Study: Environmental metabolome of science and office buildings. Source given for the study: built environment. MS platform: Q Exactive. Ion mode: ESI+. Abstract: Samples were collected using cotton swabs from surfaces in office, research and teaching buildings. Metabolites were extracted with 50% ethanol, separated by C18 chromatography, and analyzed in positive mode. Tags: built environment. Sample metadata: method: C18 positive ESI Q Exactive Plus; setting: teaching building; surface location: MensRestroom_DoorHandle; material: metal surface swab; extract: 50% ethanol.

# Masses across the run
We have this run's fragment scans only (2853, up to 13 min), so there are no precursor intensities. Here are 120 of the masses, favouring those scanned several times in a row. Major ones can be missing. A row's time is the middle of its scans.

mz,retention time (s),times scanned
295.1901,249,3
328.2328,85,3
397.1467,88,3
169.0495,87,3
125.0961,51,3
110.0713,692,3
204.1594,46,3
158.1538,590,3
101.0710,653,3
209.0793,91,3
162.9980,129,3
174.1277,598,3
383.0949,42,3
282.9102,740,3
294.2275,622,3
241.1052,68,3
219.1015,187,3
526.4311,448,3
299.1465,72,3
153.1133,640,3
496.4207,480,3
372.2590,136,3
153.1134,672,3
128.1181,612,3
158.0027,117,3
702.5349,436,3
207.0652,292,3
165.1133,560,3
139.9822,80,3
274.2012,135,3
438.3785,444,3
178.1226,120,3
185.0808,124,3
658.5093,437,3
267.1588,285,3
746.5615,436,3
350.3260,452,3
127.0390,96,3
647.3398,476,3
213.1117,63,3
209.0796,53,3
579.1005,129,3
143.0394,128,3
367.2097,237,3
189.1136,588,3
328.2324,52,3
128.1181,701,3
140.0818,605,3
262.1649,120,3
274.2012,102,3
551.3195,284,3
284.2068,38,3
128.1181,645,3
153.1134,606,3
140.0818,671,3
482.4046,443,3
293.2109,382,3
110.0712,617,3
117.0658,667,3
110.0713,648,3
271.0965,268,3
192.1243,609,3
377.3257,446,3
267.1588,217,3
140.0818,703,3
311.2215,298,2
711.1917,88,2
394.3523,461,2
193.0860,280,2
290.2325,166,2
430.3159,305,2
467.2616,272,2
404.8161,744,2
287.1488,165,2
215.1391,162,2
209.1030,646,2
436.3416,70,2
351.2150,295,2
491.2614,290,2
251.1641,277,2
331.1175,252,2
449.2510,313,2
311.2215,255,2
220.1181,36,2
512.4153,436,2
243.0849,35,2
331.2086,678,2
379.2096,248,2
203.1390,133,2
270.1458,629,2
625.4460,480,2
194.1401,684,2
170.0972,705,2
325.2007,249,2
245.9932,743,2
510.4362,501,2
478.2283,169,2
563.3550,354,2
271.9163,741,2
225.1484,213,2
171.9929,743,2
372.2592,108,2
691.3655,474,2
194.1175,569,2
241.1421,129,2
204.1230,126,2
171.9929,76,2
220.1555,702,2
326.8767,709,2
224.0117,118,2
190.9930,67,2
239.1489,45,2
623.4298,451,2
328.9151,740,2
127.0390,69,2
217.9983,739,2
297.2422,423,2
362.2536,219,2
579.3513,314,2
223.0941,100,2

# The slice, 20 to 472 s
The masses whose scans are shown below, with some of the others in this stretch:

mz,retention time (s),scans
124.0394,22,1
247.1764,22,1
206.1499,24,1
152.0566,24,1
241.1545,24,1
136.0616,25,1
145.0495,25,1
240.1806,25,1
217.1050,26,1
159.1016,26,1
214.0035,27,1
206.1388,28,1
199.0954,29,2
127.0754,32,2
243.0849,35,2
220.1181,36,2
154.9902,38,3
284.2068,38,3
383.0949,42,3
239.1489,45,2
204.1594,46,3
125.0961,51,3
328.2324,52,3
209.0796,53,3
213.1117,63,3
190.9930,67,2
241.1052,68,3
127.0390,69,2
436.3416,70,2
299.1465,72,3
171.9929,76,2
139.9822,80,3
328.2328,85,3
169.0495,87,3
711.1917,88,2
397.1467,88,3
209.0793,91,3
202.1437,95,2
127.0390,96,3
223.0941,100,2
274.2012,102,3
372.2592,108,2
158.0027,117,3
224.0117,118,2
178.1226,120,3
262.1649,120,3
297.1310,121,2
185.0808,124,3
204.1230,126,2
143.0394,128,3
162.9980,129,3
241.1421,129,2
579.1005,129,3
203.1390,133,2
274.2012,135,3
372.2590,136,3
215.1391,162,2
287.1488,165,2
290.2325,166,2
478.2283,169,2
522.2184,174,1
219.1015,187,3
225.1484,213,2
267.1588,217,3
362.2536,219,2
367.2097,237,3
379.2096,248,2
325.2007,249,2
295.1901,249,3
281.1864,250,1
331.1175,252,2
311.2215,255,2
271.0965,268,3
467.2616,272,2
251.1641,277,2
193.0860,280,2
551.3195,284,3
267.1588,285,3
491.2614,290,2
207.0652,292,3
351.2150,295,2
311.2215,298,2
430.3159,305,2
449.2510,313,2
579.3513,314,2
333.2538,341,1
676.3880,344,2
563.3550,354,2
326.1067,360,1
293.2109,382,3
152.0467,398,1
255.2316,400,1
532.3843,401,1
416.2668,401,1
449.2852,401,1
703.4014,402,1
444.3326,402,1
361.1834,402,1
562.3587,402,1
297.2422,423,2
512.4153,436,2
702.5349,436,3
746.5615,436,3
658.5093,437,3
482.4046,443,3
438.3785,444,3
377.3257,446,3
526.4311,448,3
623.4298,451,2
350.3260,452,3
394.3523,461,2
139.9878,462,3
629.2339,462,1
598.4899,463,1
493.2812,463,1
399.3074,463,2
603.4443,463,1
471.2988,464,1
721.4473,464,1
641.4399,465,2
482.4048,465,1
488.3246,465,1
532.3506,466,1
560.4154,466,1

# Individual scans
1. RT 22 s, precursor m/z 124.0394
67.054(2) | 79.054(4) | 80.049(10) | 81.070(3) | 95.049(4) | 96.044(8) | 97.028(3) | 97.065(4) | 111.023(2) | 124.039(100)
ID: Ion formula C6H6NO2+; adduct and structure open. A better scan would help confirm this.

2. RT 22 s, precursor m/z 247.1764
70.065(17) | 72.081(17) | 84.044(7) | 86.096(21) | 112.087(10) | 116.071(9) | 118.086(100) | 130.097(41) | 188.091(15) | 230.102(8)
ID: Low-mass fragments fit 130.097 C5H12N3O+, 118.086 C5H12NO2+, 116.071 C5H10NO2+, 112.087 C5H10N3+, 86.096 C5H12N+, 84.044 C4H6NO+, 72.081 C4H10N+, 70.065 C4H8N+. Commonly read as 86.096 (leucine or isoleucine immonium), 70.065 (proline immonium), though other structures fit. Candidate ion formulas, none certain: C10H23N4O3+, score 0.27.

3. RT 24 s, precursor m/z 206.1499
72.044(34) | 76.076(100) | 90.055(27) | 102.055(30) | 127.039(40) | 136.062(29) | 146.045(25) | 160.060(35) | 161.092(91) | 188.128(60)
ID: Ion formula probably C8H20N3O3+. A better scan would help confirm this.
Peak formulas, by exact mass: 72.044 = C3H6NO+; 76.076 = C3H10NO+; 90.055 = C3H8NO2+; 102.055 = C4H8NO2+; 161.092 = C6H13N2O3+

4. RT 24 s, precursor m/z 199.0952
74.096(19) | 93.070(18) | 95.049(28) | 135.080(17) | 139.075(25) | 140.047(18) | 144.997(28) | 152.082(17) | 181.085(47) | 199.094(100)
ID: Ion formula probably C9H12N4Na+. This ion alone may not settle the call.

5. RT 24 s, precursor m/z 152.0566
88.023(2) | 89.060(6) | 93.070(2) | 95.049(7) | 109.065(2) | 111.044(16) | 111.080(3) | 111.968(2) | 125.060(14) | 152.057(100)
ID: Ion formula probably C5H6N5O+.

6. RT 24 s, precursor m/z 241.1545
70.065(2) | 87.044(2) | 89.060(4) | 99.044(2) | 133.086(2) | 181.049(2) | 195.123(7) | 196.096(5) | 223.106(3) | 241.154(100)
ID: Ion C12H21N2O3+, likely [M+NH4]+ of C12H17NO3; structure open.
Peak formulas, by exact mass: 70.065 = C4H8N+; 87.044 = C4H7O2+; 99.044 = C5H7O2+; 196.096 = C10H14NO3+; 241.154 = precursor

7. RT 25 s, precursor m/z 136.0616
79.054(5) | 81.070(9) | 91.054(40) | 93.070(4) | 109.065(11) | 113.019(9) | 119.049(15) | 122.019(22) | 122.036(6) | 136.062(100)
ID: Ion formula probably C5H6N5+.

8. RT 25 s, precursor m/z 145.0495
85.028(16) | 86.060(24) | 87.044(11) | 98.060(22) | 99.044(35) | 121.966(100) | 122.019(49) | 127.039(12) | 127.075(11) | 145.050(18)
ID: Ion formula C6H9O4+; adduct and structure open. Some main peaks are unassigned, so the spectrum may be mixed.

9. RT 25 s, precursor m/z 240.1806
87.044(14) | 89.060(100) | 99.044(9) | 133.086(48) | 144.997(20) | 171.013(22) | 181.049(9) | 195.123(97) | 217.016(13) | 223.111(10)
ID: Ion C10H26NO5+, likely [M+NH4]+ of C10H22O5; structure open.
Peak formulas, by exact mass: 87.044 = C4H7O2+; 89.060 = C4H9O2+; 99.044 = C5H7O2+; 195.123 = C8H19O5+
Candidates for C10H22O5 [M+NH4]+, with the chance of each: 3,6,9,12-Tetraoxatetradecan-1-ol, CCOCCOCCOCCOCCO (20%); other (80%)

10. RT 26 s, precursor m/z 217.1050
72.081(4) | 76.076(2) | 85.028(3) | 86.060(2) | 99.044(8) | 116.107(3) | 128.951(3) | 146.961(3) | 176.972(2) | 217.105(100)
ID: Ion formula probably C9H14N4NaO+. A better scan would help confirm this.

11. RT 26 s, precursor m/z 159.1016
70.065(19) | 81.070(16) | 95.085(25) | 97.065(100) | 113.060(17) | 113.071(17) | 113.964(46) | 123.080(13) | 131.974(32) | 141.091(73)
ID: Precursor loses H2O to 141.091, 2 H2O to 123.080, C2H6O to 113.060, CH2O2 + H2O to 95.085. Low-mass fragments fit 141.091 C8H13O2+, 113.071 C5H9N2O+, 113.060 C6H9O2+, 97.065 C6H9O+, 95.085 C7H11+, 81.070 C6H9+.

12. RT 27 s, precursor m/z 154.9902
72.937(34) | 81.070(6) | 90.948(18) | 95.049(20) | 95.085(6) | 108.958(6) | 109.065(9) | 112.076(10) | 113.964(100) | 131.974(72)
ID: Reads as iron adduct ion (FeC4H7N2O+).

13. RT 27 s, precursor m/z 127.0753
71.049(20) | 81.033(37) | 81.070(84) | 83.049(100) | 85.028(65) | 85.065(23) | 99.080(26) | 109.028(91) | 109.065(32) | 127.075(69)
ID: Ion C7H11O2+, likely [M+H]+ of C7H10O2; structure open.
Peak formulas, by exact mass: 71.049 = C4H7O+; 81.033 = C5H5O+; 81.070 = C6H9+; 83.049 = C5H7O+; 85.028 = C4H5O2+; 85.065 = C5H9O+; 99.080 = C6H11O+; 109.065 = C7H9O+; 127.075 = precursor

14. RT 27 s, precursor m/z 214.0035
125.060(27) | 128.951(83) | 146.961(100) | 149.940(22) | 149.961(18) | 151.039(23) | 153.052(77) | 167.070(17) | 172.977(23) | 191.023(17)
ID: Likely inorganic or metal-containing ion.

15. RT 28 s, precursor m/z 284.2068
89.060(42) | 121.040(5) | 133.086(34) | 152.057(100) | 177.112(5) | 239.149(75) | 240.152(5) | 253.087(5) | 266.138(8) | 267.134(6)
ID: Ion formula probably C12H30NO6+.
Peak formulas, by exact mass: 89.060 = C4H9O2+; 133.086 = C6H13O3+; 239.149 = C10H23O6+
Candidates for C12H26O6 [M+NH4]+, with the chance of each: 3,6,9,12,15-Pentaoxaheptadecan-1-ol, CCOCCOCCOCCOCCOCCO (26%); other (74%)

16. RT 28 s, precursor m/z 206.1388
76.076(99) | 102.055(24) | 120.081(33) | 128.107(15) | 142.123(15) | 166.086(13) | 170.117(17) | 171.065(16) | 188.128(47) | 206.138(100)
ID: Likely Dexpanthenol, CC(C)(CO)C(O)C(=O)NCCCO (C9H19NO4, [M+H]+). Class: Fatty Acyls.
Peak formulas, by exact mass: 76.076 = C3H10NO+; 102.055 = C4H8NO2+ from *C(=O)NCCCO; 120.081 = C8H10N+; 128.107 = C7H14NO+; 142.123 = C8H16NO+; 170.117 = C9H16NO2+; 188.128 = C9H18NO3+; 206.138 = precursor
Candidates for C9H19NO4 [M+H]+, with the chance of each: Dexpanthenol, CC(C)(CO)C(O)C(=O)NCCCO (80%); other (20%)

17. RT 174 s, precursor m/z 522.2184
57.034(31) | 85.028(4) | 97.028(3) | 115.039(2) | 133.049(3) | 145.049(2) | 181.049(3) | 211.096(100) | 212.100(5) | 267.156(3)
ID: Ion formula probably C22H36NO13+.
Peak formulas, by exact mass: 57.034 = C3H5O+; 85.028 = C4H5O2+; 211.096 = C11H15O4+

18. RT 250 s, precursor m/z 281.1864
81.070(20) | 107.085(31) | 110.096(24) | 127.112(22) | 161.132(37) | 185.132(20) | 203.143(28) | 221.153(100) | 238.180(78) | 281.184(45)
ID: Precursor loses HNCO to 238.180. Candidate ion formulas, none certain: C15H25N2O3+, score 0.71. Assuming C15H25N2O3+: assigned product ions: 238.180 C14H24NO2+, 221.153 C14H21O2+, 203.143 C14H19O+, 185.132 C14H17+, 161.132 C12H17+, 127.112 C8H15O+, 110.096 C7H12N+, 107.085 C8H11+, 81.070 C6H9+.

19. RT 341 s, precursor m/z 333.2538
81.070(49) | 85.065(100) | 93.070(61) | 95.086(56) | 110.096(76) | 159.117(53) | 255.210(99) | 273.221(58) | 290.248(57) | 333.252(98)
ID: Precursor loses HNCO to 290.248. Candidate ion formulas, none certain: C20H33N2O2+, score 0.70. Top candidate: [M+H]+ of C20H32N2O2. Assuming C20H33N2O2+: assigned product ions: 290.248 C19H32NO+, 273.221 C19H29O+, 255.210 C19H27+, 159.117 C12H15+, 110.096 C7H12N+, 95.086 C7H11+, 93.070 C7H9+, 85.065 C5H9O+, 81.070 C6H9+.

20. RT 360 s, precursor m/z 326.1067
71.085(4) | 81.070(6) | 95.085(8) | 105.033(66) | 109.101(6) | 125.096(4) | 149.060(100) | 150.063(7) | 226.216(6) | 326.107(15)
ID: Low-mass fragments fit 109.101 C8H13+, 95.085 C7H11+, 81.070 C6H9+. Candidate ion formulas, none certain: C17H22Cl2NO+, score 0.14.

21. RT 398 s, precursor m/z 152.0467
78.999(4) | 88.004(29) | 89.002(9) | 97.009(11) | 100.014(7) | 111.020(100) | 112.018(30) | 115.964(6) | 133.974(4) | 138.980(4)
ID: Ion formula probably C6H11KNO+. This ion alone may not settle the call.
Peak formulas, by exact mass: 111.020 = C4H8KO+

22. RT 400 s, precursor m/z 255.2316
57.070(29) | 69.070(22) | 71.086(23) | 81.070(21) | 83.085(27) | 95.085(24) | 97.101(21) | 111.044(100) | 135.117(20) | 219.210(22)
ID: Ion formula C16H31O2+; adduct and structure open.
Peak formulas, by exact mass: 57.070 = C4H9+; 69.070 = C5H9+; 71.086 = C5H11+; 81.070 = C6H9+; 83.085 = C6H11+; 95.085 = C7H11+; 97.101 = C7H13+; 135.117 = C10H15+; 219.210 = C16H27+

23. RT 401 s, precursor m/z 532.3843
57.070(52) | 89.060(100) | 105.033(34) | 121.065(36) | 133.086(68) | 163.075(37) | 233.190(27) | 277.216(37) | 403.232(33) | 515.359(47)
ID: Likely CC(C)(C)CC(C)(C)c1ccc(OCCOCCOCCOCCOCCOCCOCCO)cc1 (C28H50O8, [M+NH4]+). Class: Benzene and substituted derivatives.
Peak formulas, by exact mass: 57.070 = C4H9+ from *C(C)(C)C; 105.033 = C7H5O+; 121.065 = C8H9O+; 163.075 = C10H11O2+; 233.190 = C16H25O+ from *CCOc1ccc(C(C)(C)CC(C)(C)C)cc1; 277.216 = C18H29O2+ from *CCOCCOc1ccc(C(C)(C)CC(C)(C)C)cc1; 403.232 = C20H35O8+ from *c1ccc(OCCOCCOCCOCCOCCOCCOCCO)cc1; 515.359 = C28H51O8+
Candidates for C28H50O8 [M+NH4]+, with the chance of each: CC(C)(C)CC(C)(C)c1ccc(OCCOCCOCCOCCOCCOCCOCCO)cc1 (72%); other (28%)

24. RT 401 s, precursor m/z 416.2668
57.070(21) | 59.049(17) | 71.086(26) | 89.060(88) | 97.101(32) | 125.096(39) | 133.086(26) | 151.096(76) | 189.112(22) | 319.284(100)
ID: Tentatively 2-[2-(2-dodecoxyethoxy)ethoxy]ethyl hydrogen sulfate, CCCCCCCCCCCCOCCOCCOCCOS(=O)(=O)O or a related isomer (C18H38O7S, [M+NH4]+).
Peak formulas, by exact mass: 57.070 = C4H9+; 59.049 = C3H7O+; 71.086 = C5H11+; 89.060 = C4H9O2+; 97.101 = C7H13+; 125.096 = C8H13O+; 133.086 = C6H13O3+; 151.096 = C6H15O4+; 189.112 = C9H17O4+; 319.284 = C18H39O4+

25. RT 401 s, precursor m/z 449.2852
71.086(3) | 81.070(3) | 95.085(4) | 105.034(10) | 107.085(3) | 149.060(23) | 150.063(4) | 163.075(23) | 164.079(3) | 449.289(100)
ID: Ion formula probably C24H42NaO6+.
Peak formulas, by exact mass: 71.086 = C5H11+; 81.070 = C6H9+; 95.085 = C7H11+; 105.034 = C7H5O+; 107.085 = C8H11+; 149.060 = C9H9O2+; 163.075 = C10H11O2+; 449.289 = precursor

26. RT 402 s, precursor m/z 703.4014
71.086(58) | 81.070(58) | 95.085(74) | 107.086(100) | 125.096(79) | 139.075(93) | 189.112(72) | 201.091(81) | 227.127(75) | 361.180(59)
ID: Low-mass fragments fit 139.075 C8H11O2+, 125.096 C8H13O+, 107.086 C8H11+, 95.085 C7H11+, 81.070 C6H9+, 71.086 C5H11+. Candidate ion formulas, none certain: C32H64O14P+, score 0.15.

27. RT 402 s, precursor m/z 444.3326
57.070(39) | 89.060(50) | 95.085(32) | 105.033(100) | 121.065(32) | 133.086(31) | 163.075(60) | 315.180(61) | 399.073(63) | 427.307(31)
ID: Ion formula probably C24H46NO6+.
Peak formulas, by exact mass: 57.070 = C4H9+; 95.085 = C7H11+; 105.033 = C7H5O+; 121.065 = C8H9O+; 163.075 = C10H11O2+; 315.180 = C16H27O6+; 427.307 = C24H43O6+

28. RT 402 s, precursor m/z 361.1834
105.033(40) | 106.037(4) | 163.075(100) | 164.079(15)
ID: Ion formula probably C20H26NO5+. What was isolated is the M+1 isotope of that ion.

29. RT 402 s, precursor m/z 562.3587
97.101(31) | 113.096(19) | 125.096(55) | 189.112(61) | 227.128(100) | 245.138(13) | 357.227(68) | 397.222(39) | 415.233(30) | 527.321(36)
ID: Ion formula probably C28H52NO10+.
Peak formulas, by exact mass: 97.101 = C7H13+; 113.096 = C7H13O+; 125.096 = C8H13O+; 189.112 = C9H17O4+; 227.128 = C12H19O4+; 245.138 = C12H21O5+; 357.227 = C19H33O6+; 415.233 = C21H35O8+; 527.321 = C28H47O9+

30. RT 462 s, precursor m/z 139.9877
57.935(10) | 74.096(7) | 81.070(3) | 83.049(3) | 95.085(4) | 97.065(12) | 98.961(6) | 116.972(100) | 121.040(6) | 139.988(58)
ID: Likely inorganic or metal-containing ion.

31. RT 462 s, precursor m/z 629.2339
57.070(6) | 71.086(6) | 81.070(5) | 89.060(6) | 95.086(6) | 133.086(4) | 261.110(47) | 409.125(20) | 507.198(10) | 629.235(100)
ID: Ion C34H38NaO10+, likely [M+Na]+ of C34H38O10; structure open.
Peak formulas, by exact mass: 57.070 = C4H9+; 71.086 = C5H11+; 81.070 = C6H9+; 95.086 = C7H11+; 261.110 = C13H18NaO4+; 409.125 = C21H22NaO7+; 507.198 = C27H32NaO8+; 629.235 = precursor

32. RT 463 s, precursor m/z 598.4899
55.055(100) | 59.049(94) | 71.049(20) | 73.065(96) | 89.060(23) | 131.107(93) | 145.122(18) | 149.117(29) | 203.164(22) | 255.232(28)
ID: Ion formula probably C31H68NO9+.
Peak formulas, by exact mass: 55.055 = C4H7+; 59.049 = C3H7O+; 71.049 = C4H7O+; 73.065 = C4H9O+; 131.107 = C7H15O2+; 145.122 = C8H17O2+; 149.117 = C7H17O3+; 203.164 = C11H23O3+; 255.232 = C16H31O2+
Candidates for C31H64O9 [M+NH4]+, with the chance of each: OCCCCOCCCCOCCCCOCCCCOCCCCOCCCCOCCCCOCCCO (in silico) (11%); other (89%)

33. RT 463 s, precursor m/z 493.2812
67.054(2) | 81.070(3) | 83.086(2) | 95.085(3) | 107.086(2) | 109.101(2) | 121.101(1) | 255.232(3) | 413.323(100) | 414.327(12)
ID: Ion C22H46NaO8S+, likely [M+Na]+ of C22H46O8S; structure open.
Peak formulas, by exact mass: 413.323 = C22H46NaO5+
Candidates for C22H46O8S [M+Na]+, with the chance of each: CCCCCCCCCCCCCCOCCOCCOCCOCCOS(=O)(=O)O (41%); other (59%)

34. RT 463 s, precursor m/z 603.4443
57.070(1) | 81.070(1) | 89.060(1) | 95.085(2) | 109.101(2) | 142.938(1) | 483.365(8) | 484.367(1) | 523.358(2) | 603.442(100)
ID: Ion formula probably C31H64NaO9+. This ion alone may not settle the call.
Peak formulas, by exact mass: 57.070 = C4H9+; 81.070 = C6H9+; 95.085 = C7H11+; 109.101 = C8H13+; 483.365 = C26H52NaO6+; 603.442 = precursor

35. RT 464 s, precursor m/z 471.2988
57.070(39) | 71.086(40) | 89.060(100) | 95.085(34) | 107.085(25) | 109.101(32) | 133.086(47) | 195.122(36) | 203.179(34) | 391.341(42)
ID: Appears at about the same time as scan 33, and together they fit one molecule, C22H46O8S, as [M+Na]+ there and [M+H]+ here. So this ion is probably C22H47O8S+.
Peak formulas, by exact mass: 57.070 = C4H9+; 71.086 = C5H11+; 89.060 = C4H9O2+; 95.085 = C7H11+; 107.085 = C8H11+; 109.101 = C8H13+; 133.086 = C6H13O3+; 195.122 = C8H19O5+; 203.179 = C15H23+; 391.341 = C22H47O5+
Candidates for C22H46O8S [M+H]+, with the chance of each: CCCCCCCCCCCCCCOCCOCCOCCOCCOS(=O)(=O)O (43%); other (57%)

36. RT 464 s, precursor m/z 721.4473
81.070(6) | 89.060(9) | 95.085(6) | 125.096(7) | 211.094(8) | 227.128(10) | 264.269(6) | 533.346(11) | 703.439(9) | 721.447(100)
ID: Precursor loses H2O to 703.439. Low-mass fragments fit 125.096 C8H13O+, 95.085 C7H11+, 89.060 C4H9O2+, 81.070 C6H9+. Commonly read as 89.060 (polyethylene glycol unit), though other structures fit.

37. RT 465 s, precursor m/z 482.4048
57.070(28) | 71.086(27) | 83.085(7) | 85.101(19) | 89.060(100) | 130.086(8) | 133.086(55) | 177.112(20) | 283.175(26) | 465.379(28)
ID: Ion C25H56NO7+, likely [M+NH4]+ of C25H52O7; structure open. A better scan would help confirm this.
Peak formulas, by exact mass: 57.070 = C4H9+; 71.086 = C5H11+; 83.085 = C6H11+; 85.101 = C6H13+; 283.175 = C12H27O7+; 465.379 = C25H53O7+
Candidates for C25H52O7 [M+NH4]+, with the chance of each: CCCCCCCCCCCCCOCCOCCOCCOCCOCCOCCO (24%); CCCCCCCCCCCC(C)OCCOCCOCCOCCOCCOCCO (in silico) (5%); other (71%)

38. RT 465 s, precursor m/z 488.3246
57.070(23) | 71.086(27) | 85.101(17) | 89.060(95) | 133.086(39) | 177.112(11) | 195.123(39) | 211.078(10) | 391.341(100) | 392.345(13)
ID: Appears at about the same time as scan 33, and the two masses fit one molecule, C22H46O8S, as [M+Na]+ there and [M+NH4]+ here. Tentatively CCCCCCCCCCCCCCOCCOCCOCCOCCOS(=O)(=O)O or a related isomer (C22H46O8S, [M+NH4]+).
Peak formulas, by exact mass: 57.070 = C4H9+; 71.086 = C5H11+; 85.101 = C6H13+; 89.060 = C4H9O2+; 133.086 = C6H13O3+; 177.112 = C8H17O4+; 195.123 = C8H19O5+; 211.078 = C11H15O2S+; 391.341 = C22H47O5+

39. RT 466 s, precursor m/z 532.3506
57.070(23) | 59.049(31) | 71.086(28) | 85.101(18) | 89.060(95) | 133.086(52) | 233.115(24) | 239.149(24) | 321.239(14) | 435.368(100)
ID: Tentatively CCCCCCCCCCCCCCOCCOCCOCCOCCOCCOS(=O)(=O)O or a related isomer (C24H50O9S, [M+NH4]+).
Peak formulas, by exact mass: 57.070 = C4H9+; 59.049 = C3H7O+; 71.086 = C5H11+; 85.101 = C6H13+; 89.060 = C4H9O2+; 133.086 = C6H13O3+; 239.149 = C10H23O6+; 435.368 = C24H51O6+

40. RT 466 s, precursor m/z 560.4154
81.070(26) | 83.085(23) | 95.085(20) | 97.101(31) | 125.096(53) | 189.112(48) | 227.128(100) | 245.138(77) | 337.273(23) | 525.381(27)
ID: Ion formula probably C30H58NO8+.
Peak formulas, by exact mass: 81.070 = C6H9+; 83.085 = C6H11+; 95.085 = C7H11+; 97.101 = C7H13+; 125.096 = C8H13O+; 189.112 = C9H17O4+; 227.128 = C12H19O4+; 245.138 = C12H21O5+; 337.273 = C21H37O3+

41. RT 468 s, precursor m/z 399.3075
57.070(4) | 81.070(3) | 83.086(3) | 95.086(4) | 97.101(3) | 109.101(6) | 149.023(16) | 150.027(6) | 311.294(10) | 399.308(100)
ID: Ion C21H44NaO5+, likely [M+Na]+ of C21H44O5; structure open. This ion alone may not settle the call.
Peak formulas, by exact mass: 57.070 = C4H9+; 81.070 = C6H9+; 83.086 = C6H11+; 95.086 = C7H11+; 97.101 = C7H13+; 109.101 = C8H13+; 311.294 = C20H39O2+; 399.308 = precursor

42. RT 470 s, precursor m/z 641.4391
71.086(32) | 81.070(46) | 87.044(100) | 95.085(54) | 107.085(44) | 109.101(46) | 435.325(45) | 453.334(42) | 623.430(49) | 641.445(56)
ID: Precursor loses H2O to 623.430. Low-mass fragments fit 109.101 C8H13+, 107.085 C8H11+, 95.085 C7H11+, 87.044 C4H7O2+, 81.070 C6H9+, 71.086 C5H11+. Candidate ion formulas, none certain: C34H66KO8+, score 0.30.

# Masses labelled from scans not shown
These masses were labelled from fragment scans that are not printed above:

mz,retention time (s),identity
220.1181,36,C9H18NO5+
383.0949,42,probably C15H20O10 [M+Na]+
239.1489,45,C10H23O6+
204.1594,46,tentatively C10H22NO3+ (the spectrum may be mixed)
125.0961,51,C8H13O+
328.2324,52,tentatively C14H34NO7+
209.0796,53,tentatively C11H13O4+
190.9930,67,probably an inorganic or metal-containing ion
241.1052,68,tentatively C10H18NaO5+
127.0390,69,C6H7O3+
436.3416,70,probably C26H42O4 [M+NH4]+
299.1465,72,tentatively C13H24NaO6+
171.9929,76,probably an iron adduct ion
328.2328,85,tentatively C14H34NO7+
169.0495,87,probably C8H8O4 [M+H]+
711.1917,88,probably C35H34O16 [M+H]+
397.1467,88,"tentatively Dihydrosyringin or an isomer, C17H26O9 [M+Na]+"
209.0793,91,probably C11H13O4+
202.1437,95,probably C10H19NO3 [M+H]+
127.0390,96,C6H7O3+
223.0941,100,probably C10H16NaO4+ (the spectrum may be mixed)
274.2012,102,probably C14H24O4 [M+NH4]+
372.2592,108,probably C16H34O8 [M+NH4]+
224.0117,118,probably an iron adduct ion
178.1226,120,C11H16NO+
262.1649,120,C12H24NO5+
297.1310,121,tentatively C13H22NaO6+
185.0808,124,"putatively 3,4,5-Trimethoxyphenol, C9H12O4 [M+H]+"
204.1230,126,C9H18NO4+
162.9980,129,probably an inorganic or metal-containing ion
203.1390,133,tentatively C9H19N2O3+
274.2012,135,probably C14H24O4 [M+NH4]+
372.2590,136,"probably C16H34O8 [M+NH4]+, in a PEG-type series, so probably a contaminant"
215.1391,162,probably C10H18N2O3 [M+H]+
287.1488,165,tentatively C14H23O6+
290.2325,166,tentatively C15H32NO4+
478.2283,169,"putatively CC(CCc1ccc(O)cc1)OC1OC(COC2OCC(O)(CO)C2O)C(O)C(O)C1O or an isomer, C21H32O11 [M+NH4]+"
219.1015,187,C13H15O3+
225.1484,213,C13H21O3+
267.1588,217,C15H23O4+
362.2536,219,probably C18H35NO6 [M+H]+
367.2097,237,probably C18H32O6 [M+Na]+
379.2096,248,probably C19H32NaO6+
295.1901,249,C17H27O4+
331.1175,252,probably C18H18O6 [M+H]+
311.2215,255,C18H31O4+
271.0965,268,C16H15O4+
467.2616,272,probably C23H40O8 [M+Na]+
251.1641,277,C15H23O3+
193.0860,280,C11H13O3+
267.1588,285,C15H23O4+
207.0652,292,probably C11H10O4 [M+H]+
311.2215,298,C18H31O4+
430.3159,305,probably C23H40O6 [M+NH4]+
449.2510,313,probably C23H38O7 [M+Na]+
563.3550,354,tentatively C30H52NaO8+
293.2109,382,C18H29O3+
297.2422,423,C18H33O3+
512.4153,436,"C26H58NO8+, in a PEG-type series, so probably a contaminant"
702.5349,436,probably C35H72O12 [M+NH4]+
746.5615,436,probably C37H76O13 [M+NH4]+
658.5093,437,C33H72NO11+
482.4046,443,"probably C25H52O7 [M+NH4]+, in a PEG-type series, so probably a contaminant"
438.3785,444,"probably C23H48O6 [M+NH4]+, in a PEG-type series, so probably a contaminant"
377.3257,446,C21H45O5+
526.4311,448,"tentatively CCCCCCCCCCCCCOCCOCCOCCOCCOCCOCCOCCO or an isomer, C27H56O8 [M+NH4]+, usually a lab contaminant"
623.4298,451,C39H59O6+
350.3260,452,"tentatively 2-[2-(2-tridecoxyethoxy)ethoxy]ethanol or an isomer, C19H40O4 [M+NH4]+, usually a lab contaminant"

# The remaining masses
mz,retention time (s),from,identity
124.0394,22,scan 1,probably C6H6NO2+
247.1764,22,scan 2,no label
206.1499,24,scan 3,tentatively C8H20N3O3+
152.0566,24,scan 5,tentatively C5H6N5O+
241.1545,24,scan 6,probably C12H17NO3 [M+NH4]+
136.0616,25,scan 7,tentatively C5H6N5+
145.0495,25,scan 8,probably C6H9O4+ (the spectrum may be mixed)
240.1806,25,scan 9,probably C10H22O5 [M+NH4]+
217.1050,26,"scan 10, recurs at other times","tentatively C9H14N4NaO+ (perhaps background, or a peak's tail)"
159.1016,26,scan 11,no label
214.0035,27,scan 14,probably an inorganic or metal-containing ion
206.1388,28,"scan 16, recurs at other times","likely Dexpanthenol, C9H19NO4 [M+H]+ (perhaps background, or a peak's tail)"
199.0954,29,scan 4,tentatively C9H12N4Na+
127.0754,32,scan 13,probably C7H10O2 [M+H]+
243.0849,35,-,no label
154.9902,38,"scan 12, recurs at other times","probably an iron adduct ion (perhaps background, or a peak's tail)"
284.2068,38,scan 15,tentatively C12H30NO6+
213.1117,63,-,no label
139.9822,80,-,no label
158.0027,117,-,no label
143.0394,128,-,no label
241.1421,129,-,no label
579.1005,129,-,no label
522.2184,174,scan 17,tentatively C22H36NO13+
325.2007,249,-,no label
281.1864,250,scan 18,no label
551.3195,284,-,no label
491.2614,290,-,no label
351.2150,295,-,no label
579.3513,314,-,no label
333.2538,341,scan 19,no label
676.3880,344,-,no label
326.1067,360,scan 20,no label
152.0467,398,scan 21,tentatively C6H11KNO+
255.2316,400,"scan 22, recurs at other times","C16H31O2+ (perhaps background, or a peak's tail)"
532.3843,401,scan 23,"likely CC(C)(C)CC(C)(C)c1ccc(OCCOCCOCCOCCOCCOCCOCCO)cc1, C28H50O8 [M+NH4]+, usually a lab contaminant"
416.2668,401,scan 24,"tentatively 2-[2-(2-dodecoxyethoxy)ethoxy]ethyl hydrogen sulfate or an isomer, C18H38O7S [M+NH4]+, usually a lab contaminant"
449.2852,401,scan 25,tentatively C24H42NaO6+
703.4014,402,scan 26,no label
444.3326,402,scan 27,tentatively C24H46NO6+
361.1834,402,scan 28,perhaps an isotope peak of C20H26NO5+
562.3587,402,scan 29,tentatively C28H52NO10+
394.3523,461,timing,probably [M+NH4]+ of the molecule that gives 399.3074 (C21H44O5)
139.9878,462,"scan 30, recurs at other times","probably an inorganic or metal-containing ion (perhaps background, or a peak's tail)"
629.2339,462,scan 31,probably C34H38O10 [M+Na]+
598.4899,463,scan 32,tentatively C31H68NO9+
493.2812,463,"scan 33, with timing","probably [M+Na]+ of the molecule that gives 488.3246 (tentatively CCCCCCCCCCCCCCOCCOCCOCCOCCOS(=O)(=O)O or an isomer), usually a lab contaminant"
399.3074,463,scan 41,probably C21H44O5 [M+Na]+
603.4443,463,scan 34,tentatively C31H64NaO9+
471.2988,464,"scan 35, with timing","probably [M+H]+ of the molecule that gives 488.3246 (tentatively CCCCCCCCCCCCCCOCCOCCOCCOCCOS(=O)(=O)O or an isomer), usually a lab contaminant"
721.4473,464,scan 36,no label
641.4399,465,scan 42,no label
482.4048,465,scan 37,probably C25H52O7 [M+NH4]+
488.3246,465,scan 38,"tentatively CCCCCCCCCCCCCCOCCOCCOCCOCCOS(=O)(=O)O or an isomer, C22H46O8S [M+NH4]+, usually a lab contaminant"
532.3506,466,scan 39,"tentatively CCCCCCCCCCCCCCOCCOCCOCCOCCOCCOS(=O)(=O)O or an isomer, C24H50O9S [M+NH4]+, usually a lab contaminant"
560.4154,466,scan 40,tentatively C30H58NO8+

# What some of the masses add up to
- At 463 s, 2 masses probably come from one molecule, C21H44O5: 399.3074 [M+Na]+ and 394.3523 [M+NH4]+.
- At 465 s, 3 masses probably come from one molecule, tentatively CCCCCCCCCCCCCCOCCOCCOCCOCCOS(=O)(=O)O or an isomer (C22H46O8S), usually a lab contaminant: 488.3246 [M+NH4]+, 471.2988 [M+H]+ and 493.2812 [M+Na]+.